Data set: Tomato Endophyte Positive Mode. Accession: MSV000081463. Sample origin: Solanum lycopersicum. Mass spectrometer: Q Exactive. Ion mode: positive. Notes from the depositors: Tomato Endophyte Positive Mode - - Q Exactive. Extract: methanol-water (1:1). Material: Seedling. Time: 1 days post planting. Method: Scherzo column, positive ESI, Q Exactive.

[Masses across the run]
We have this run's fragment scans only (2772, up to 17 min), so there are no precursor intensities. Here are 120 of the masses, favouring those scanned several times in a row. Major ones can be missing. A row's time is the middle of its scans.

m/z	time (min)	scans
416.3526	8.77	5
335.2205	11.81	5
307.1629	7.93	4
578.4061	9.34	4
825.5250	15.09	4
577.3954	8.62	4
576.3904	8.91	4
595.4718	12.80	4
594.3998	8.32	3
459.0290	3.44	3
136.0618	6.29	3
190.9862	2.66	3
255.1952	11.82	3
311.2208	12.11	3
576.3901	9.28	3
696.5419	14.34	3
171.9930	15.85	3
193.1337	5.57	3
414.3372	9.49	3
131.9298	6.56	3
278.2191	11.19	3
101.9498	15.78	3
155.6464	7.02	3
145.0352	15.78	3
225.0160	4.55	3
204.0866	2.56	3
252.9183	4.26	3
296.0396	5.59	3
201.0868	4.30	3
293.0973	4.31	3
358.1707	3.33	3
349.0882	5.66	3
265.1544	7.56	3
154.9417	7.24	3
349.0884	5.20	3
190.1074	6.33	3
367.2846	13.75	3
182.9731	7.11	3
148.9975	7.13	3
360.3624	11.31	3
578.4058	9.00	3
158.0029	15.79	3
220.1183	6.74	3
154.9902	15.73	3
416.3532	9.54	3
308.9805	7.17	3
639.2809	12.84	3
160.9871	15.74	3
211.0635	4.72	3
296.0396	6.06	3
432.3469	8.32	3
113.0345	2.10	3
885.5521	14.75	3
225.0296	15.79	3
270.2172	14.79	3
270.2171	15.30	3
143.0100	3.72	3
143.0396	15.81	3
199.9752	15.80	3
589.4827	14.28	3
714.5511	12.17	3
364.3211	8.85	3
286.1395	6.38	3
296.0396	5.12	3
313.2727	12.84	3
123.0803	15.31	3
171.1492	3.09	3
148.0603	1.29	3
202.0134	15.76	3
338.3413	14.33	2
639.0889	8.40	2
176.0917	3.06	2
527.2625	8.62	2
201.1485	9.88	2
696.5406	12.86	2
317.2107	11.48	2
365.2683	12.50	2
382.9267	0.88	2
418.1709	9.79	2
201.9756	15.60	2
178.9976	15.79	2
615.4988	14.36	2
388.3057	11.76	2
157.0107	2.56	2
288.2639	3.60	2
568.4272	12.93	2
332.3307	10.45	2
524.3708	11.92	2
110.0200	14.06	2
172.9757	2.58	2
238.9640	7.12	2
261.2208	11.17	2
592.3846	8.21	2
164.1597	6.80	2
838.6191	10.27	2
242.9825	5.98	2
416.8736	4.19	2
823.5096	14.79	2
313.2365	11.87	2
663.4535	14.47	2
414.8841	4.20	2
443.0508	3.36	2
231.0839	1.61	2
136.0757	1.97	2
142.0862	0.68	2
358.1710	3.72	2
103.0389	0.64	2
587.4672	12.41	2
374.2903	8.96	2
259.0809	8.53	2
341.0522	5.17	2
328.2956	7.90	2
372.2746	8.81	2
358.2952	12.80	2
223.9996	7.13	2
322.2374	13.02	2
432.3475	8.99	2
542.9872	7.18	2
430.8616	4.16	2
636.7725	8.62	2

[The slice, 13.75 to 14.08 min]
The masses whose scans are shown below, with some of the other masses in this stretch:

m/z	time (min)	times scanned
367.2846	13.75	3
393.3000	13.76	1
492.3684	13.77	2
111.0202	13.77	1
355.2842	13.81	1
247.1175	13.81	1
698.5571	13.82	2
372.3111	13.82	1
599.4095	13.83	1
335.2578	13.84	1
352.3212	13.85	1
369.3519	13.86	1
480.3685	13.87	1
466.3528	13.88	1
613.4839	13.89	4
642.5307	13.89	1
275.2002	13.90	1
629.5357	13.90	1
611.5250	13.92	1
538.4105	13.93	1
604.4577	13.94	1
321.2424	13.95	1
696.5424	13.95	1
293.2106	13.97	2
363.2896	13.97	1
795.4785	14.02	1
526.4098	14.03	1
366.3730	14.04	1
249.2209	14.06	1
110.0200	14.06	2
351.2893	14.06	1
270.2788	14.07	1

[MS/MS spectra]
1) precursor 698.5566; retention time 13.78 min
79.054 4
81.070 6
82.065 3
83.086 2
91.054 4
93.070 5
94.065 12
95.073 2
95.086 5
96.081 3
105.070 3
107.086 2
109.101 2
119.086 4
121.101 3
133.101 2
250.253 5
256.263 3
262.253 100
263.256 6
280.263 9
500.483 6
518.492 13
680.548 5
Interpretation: C40H76NO8+; most likely C40H75NO8 as [M+H]+. No structure assigned.

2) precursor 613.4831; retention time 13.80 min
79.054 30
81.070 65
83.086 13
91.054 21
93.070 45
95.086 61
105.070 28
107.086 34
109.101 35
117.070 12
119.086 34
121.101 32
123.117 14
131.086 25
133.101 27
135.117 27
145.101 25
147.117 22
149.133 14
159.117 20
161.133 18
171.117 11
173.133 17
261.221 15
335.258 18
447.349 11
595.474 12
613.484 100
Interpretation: Fragment formulas: 109.101 C8H13+, 95.086 C7H11+, 93.070 C7H9+, 81.070 C6H9+. Composition C39H65O5+; not identified further. Class: Glycerolipids.

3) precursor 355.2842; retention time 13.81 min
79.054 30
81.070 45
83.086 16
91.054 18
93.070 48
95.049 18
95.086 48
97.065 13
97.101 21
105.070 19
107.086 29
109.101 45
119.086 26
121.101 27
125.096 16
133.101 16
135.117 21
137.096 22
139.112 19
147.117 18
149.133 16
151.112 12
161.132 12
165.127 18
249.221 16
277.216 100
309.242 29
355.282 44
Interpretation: C21H39O4+; most likely C21H38O4 as [M+H]+. No structure assigned.

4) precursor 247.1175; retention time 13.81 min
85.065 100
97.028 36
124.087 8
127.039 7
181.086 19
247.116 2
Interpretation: Assigned ions: 181.086 C10H13O3+, 127.039 C6H7O3+, 97.028 C5H5O2+, 85.065 C5H9O+. Composition C11H19O6+; not identified further.

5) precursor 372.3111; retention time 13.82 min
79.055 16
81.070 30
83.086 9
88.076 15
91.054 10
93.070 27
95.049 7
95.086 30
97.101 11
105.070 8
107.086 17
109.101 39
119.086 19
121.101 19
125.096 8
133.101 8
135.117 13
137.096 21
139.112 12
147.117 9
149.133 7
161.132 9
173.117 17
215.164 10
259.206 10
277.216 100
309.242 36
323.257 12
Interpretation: Comes out with scan 3, and the two masses fit one molecule, C21H38O4, as [M+H]+ there and [M+NH4]+ here. The ion is then C21H42NO4+.

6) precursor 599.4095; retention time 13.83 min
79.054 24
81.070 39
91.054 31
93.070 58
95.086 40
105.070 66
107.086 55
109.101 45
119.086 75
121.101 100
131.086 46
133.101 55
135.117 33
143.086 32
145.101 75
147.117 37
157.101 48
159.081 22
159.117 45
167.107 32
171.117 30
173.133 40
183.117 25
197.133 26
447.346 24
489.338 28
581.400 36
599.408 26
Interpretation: Fragment formulas: 145.101 C11H13+, 121.101 C9H13+, 119.086 C9H11+, 105.070 C8H9+. Composition C40H55O4+; not identified further.

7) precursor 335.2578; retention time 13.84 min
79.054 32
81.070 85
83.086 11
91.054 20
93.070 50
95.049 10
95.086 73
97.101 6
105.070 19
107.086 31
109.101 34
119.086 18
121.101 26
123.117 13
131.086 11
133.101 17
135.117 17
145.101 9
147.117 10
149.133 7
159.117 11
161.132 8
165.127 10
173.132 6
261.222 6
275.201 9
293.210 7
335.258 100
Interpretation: Assigned ions: 109.101 C8H13+, 107.086 C8H11+, 95.086 C7H11+, 93.070 C7H9+, 81.070 C6H9+, 79.054 C6H7+. Composition C21H35O3+; not identified further.

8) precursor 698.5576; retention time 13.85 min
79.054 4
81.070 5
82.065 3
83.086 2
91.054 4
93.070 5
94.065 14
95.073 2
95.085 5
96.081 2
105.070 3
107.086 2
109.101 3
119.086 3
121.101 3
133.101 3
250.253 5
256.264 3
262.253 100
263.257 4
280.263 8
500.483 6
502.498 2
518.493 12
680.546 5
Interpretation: C40H76NO8+; most likely C40H75NO8 as [M+H]+. No structure assigned. Class: Sphingolipids.

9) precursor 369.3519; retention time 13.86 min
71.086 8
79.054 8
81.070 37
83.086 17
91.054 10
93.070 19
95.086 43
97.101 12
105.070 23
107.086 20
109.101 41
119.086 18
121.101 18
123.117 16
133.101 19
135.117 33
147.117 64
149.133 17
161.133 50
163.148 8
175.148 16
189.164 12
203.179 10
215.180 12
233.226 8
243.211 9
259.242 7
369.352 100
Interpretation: Fragments: 161.133 C12H17+, 147.117 C11H15+, 109.101 C8H13+, 95.086 C7H11+. Composition C27H45+; not identified further.

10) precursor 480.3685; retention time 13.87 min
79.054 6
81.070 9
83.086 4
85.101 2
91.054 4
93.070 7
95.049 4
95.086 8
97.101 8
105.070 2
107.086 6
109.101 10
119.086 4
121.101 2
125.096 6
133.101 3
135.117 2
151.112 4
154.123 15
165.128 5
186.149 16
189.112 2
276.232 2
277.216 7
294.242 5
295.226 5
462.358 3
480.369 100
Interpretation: Assigned ions: 186.149 C10H20NO2+, 154.123 C9H16NO+. Formula only (level 4): C28H49NO5, [M+H]+.

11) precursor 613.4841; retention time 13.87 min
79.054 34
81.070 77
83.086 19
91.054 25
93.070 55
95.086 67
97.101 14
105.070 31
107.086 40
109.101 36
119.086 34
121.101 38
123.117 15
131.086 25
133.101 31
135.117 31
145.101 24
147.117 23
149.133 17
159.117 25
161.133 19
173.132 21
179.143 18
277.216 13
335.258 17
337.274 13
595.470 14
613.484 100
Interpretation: Fragments: 121.101 C9H13+, 109.101 C8H13+, 107.086 C8H11+, 95.086 C7H11+, 93.070 C7H9+, 81.070 C6H9+. Composition C39H65O5+; not identified further.

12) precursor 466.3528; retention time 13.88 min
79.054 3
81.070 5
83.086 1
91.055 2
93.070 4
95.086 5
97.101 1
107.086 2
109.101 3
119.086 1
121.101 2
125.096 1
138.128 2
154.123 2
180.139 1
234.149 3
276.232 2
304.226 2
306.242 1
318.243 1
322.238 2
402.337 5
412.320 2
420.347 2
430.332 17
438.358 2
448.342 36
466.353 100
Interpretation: Peaks explained: 448.342 C27H46NO4+, 430.332 C27H44NO3+. Composition C27H48NO5+; not identified further.

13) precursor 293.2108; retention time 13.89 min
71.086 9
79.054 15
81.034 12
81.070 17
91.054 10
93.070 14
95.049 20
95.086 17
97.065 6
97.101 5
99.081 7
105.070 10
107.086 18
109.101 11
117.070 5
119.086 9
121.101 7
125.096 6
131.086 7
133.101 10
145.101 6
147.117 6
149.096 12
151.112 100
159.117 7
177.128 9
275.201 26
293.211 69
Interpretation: Composition C18H29O3+; not identified further.

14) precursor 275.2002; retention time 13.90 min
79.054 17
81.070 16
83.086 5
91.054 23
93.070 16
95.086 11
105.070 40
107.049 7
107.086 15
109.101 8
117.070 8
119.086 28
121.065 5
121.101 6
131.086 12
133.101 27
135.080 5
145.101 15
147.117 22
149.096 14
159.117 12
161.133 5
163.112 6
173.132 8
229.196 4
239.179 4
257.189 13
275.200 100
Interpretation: Composition C18H27O2+; not identified further. Possibly formed in the source.

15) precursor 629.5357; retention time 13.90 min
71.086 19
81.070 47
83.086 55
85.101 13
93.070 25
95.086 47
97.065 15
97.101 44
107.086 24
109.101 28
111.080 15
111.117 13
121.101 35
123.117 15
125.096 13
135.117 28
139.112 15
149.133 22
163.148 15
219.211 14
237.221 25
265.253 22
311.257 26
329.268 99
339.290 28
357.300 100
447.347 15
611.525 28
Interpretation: Fragments: 357.300 C21H41O4+, 329.268 C19H37O4+, 95.086 C7H11+, 83.086 C6H11+. C37H73O7+ fits the precursor's mass; [M+H]+ of C37H72O7. Structure not assigned.

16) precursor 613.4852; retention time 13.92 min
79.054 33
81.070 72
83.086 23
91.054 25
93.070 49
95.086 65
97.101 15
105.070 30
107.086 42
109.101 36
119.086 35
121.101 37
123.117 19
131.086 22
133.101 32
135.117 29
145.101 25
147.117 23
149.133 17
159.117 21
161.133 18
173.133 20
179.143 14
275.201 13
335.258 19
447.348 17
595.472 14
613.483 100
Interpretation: Assigned product ions: 121.101 C9H13+, 109.101 C8H13+, 107.086 C8H11+, 95.086 C7H11+, 93.070 C7H9+, 81.070 C6H9+. Composition C39H65O5+; not identified further. Class: Glycerolipids.

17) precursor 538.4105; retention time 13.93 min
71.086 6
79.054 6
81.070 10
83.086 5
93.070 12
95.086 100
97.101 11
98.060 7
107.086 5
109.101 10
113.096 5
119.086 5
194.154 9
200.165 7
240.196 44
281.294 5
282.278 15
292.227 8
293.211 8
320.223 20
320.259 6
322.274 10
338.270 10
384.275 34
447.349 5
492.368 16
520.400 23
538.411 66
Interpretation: Fragment formulas: 520.400 C31H54NO5+, 492.368 C29H50NO5+, 384.275 C21H38NO5+, 320.223 C19H30NO3+, 240.196 C14H26NO2+, 95.086 C7H11+. Composition C31H56NO6+; not identified further.

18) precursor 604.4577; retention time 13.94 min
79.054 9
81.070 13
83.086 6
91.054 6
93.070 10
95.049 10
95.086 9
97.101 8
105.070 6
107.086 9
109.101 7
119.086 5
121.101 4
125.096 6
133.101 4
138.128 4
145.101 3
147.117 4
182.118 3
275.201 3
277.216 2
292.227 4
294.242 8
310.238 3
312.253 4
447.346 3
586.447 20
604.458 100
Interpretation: Best ion formula, uncertain: C36H62NO6+. This scan alone may not settle the call.

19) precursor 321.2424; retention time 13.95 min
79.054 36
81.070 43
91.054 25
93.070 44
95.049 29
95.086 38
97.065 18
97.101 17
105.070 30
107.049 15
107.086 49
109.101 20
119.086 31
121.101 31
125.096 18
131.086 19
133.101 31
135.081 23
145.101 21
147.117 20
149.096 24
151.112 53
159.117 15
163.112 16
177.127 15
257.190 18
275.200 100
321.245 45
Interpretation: Peaks explained: 275.200 C18H27O2+, 151.112 C10H15O+. Composition C20H33O3+; not identified further.

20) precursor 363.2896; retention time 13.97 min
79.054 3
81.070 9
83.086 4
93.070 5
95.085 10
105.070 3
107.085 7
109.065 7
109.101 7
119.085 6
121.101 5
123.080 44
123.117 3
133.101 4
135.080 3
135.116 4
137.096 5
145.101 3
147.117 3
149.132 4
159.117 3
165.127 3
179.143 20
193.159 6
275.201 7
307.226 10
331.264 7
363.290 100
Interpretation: Assigned ions: 179.143 C12H19O+, 123.080 C8H11O+, 95.085 C7H11+. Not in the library, but it fragments like FA 18:3 ethyl ester offset by +56.0262 = +C3H4O. Likely C23H38O3, observed as [M+H]+. Treat the relationship as a lead only.

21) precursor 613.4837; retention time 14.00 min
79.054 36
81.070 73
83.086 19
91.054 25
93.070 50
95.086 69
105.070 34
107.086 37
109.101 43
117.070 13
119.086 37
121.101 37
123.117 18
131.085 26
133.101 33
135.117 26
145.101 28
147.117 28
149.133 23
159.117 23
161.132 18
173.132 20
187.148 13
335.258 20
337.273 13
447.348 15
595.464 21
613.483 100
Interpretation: Assigned product ions: 95.086 C7H11+, 93.070 C7H9+, 81.070 C6H9+. C39H65O5+; most likely C39H64O5 as [M+H]+. No structure assigned. Class: Glycerolipids.

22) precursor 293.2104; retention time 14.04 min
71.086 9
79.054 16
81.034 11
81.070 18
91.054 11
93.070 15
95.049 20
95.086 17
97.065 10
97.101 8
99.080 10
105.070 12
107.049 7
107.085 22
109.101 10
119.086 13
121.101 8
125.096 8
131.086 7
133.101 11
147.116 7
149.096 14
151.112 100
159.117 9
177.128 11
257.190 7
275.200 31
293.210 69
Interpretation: Fragments: 275.200 C18H27O2+, 151.112 C10H15O+, 107.085 C8H11+, 95.086 C7H11+, 95.049 C6H7O+, 81.070 C6H9+. Composition C18H29O3+; not identified further.

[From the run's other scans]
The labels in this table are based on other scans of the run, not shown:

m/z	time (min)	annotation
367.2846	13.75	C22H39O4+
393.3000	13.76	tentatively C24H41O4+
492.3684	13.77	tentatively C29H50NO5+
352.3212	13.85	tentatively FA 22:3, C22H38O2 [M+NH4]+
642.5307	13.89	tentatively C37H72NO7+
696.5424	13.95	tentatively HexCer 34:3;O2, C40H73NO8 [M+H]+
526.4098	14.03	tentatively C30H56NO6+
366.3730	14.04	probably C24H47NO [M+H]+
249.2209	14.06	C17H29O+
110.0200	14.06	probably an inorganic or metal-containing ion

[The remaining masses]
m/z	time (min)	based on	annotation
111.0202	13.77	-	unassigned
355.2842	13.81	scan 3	probably C21H38O4 [M+H]+
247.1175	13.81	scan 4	C11H19O6+
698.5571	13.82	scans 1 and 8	probably C40H75NO8 [M+H]+
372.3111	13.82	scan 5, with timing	probably [M+NH4]+ of the molecule that gives 355.2842 (C21H38O4)
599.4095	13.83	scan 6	C40H55O4+
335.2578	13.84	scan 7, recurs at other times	C21H35O3+ (perhaps background, or a peak's tail)
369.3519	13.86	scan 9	C27H45+
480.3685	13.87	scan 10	probably C28H49NO5 [M+H]+
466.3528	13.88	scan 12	C27H48NO5+
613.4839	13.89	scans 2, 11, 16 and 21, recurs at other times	probably C39H64O5 [M+H]+ (perhaps background, or a peak's tail)
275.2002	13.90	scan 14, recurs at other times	C18H27O2+ (perhaps background, or a peak's tail)
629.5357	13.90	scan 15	probably C37H72O7 [M+H]+
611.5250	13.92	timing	probably [M+H-H2O]+ of the molecule that gives 629.5357 (C37H72O7)
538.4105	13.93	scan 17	C31H56NO6+
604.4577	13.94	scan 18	tentatively C36H62NO6+
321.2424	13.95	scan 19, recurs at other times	C20H33O3+ (perhaps background, or a peak's tail)
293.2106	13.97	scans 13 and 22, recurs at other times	C18H29O3+ (perhaps background, or a peak's tail)
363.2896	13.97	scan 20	probably C23H38O3 [M+H]+
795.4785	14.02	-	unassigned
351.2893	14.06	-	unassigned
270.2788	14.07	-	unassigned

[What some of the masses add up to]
- At 13.81 min, 2 masses probably come from one molecule, C21H38O4: 355.2842 [M+H]+ and 372.3111 [M+NH4]+.
- At 13.90 min, 2 masses probably come from one molecule, C37H72O7: 629.5357 [M+H]+ and 611.5250 [M+H-H2O]+.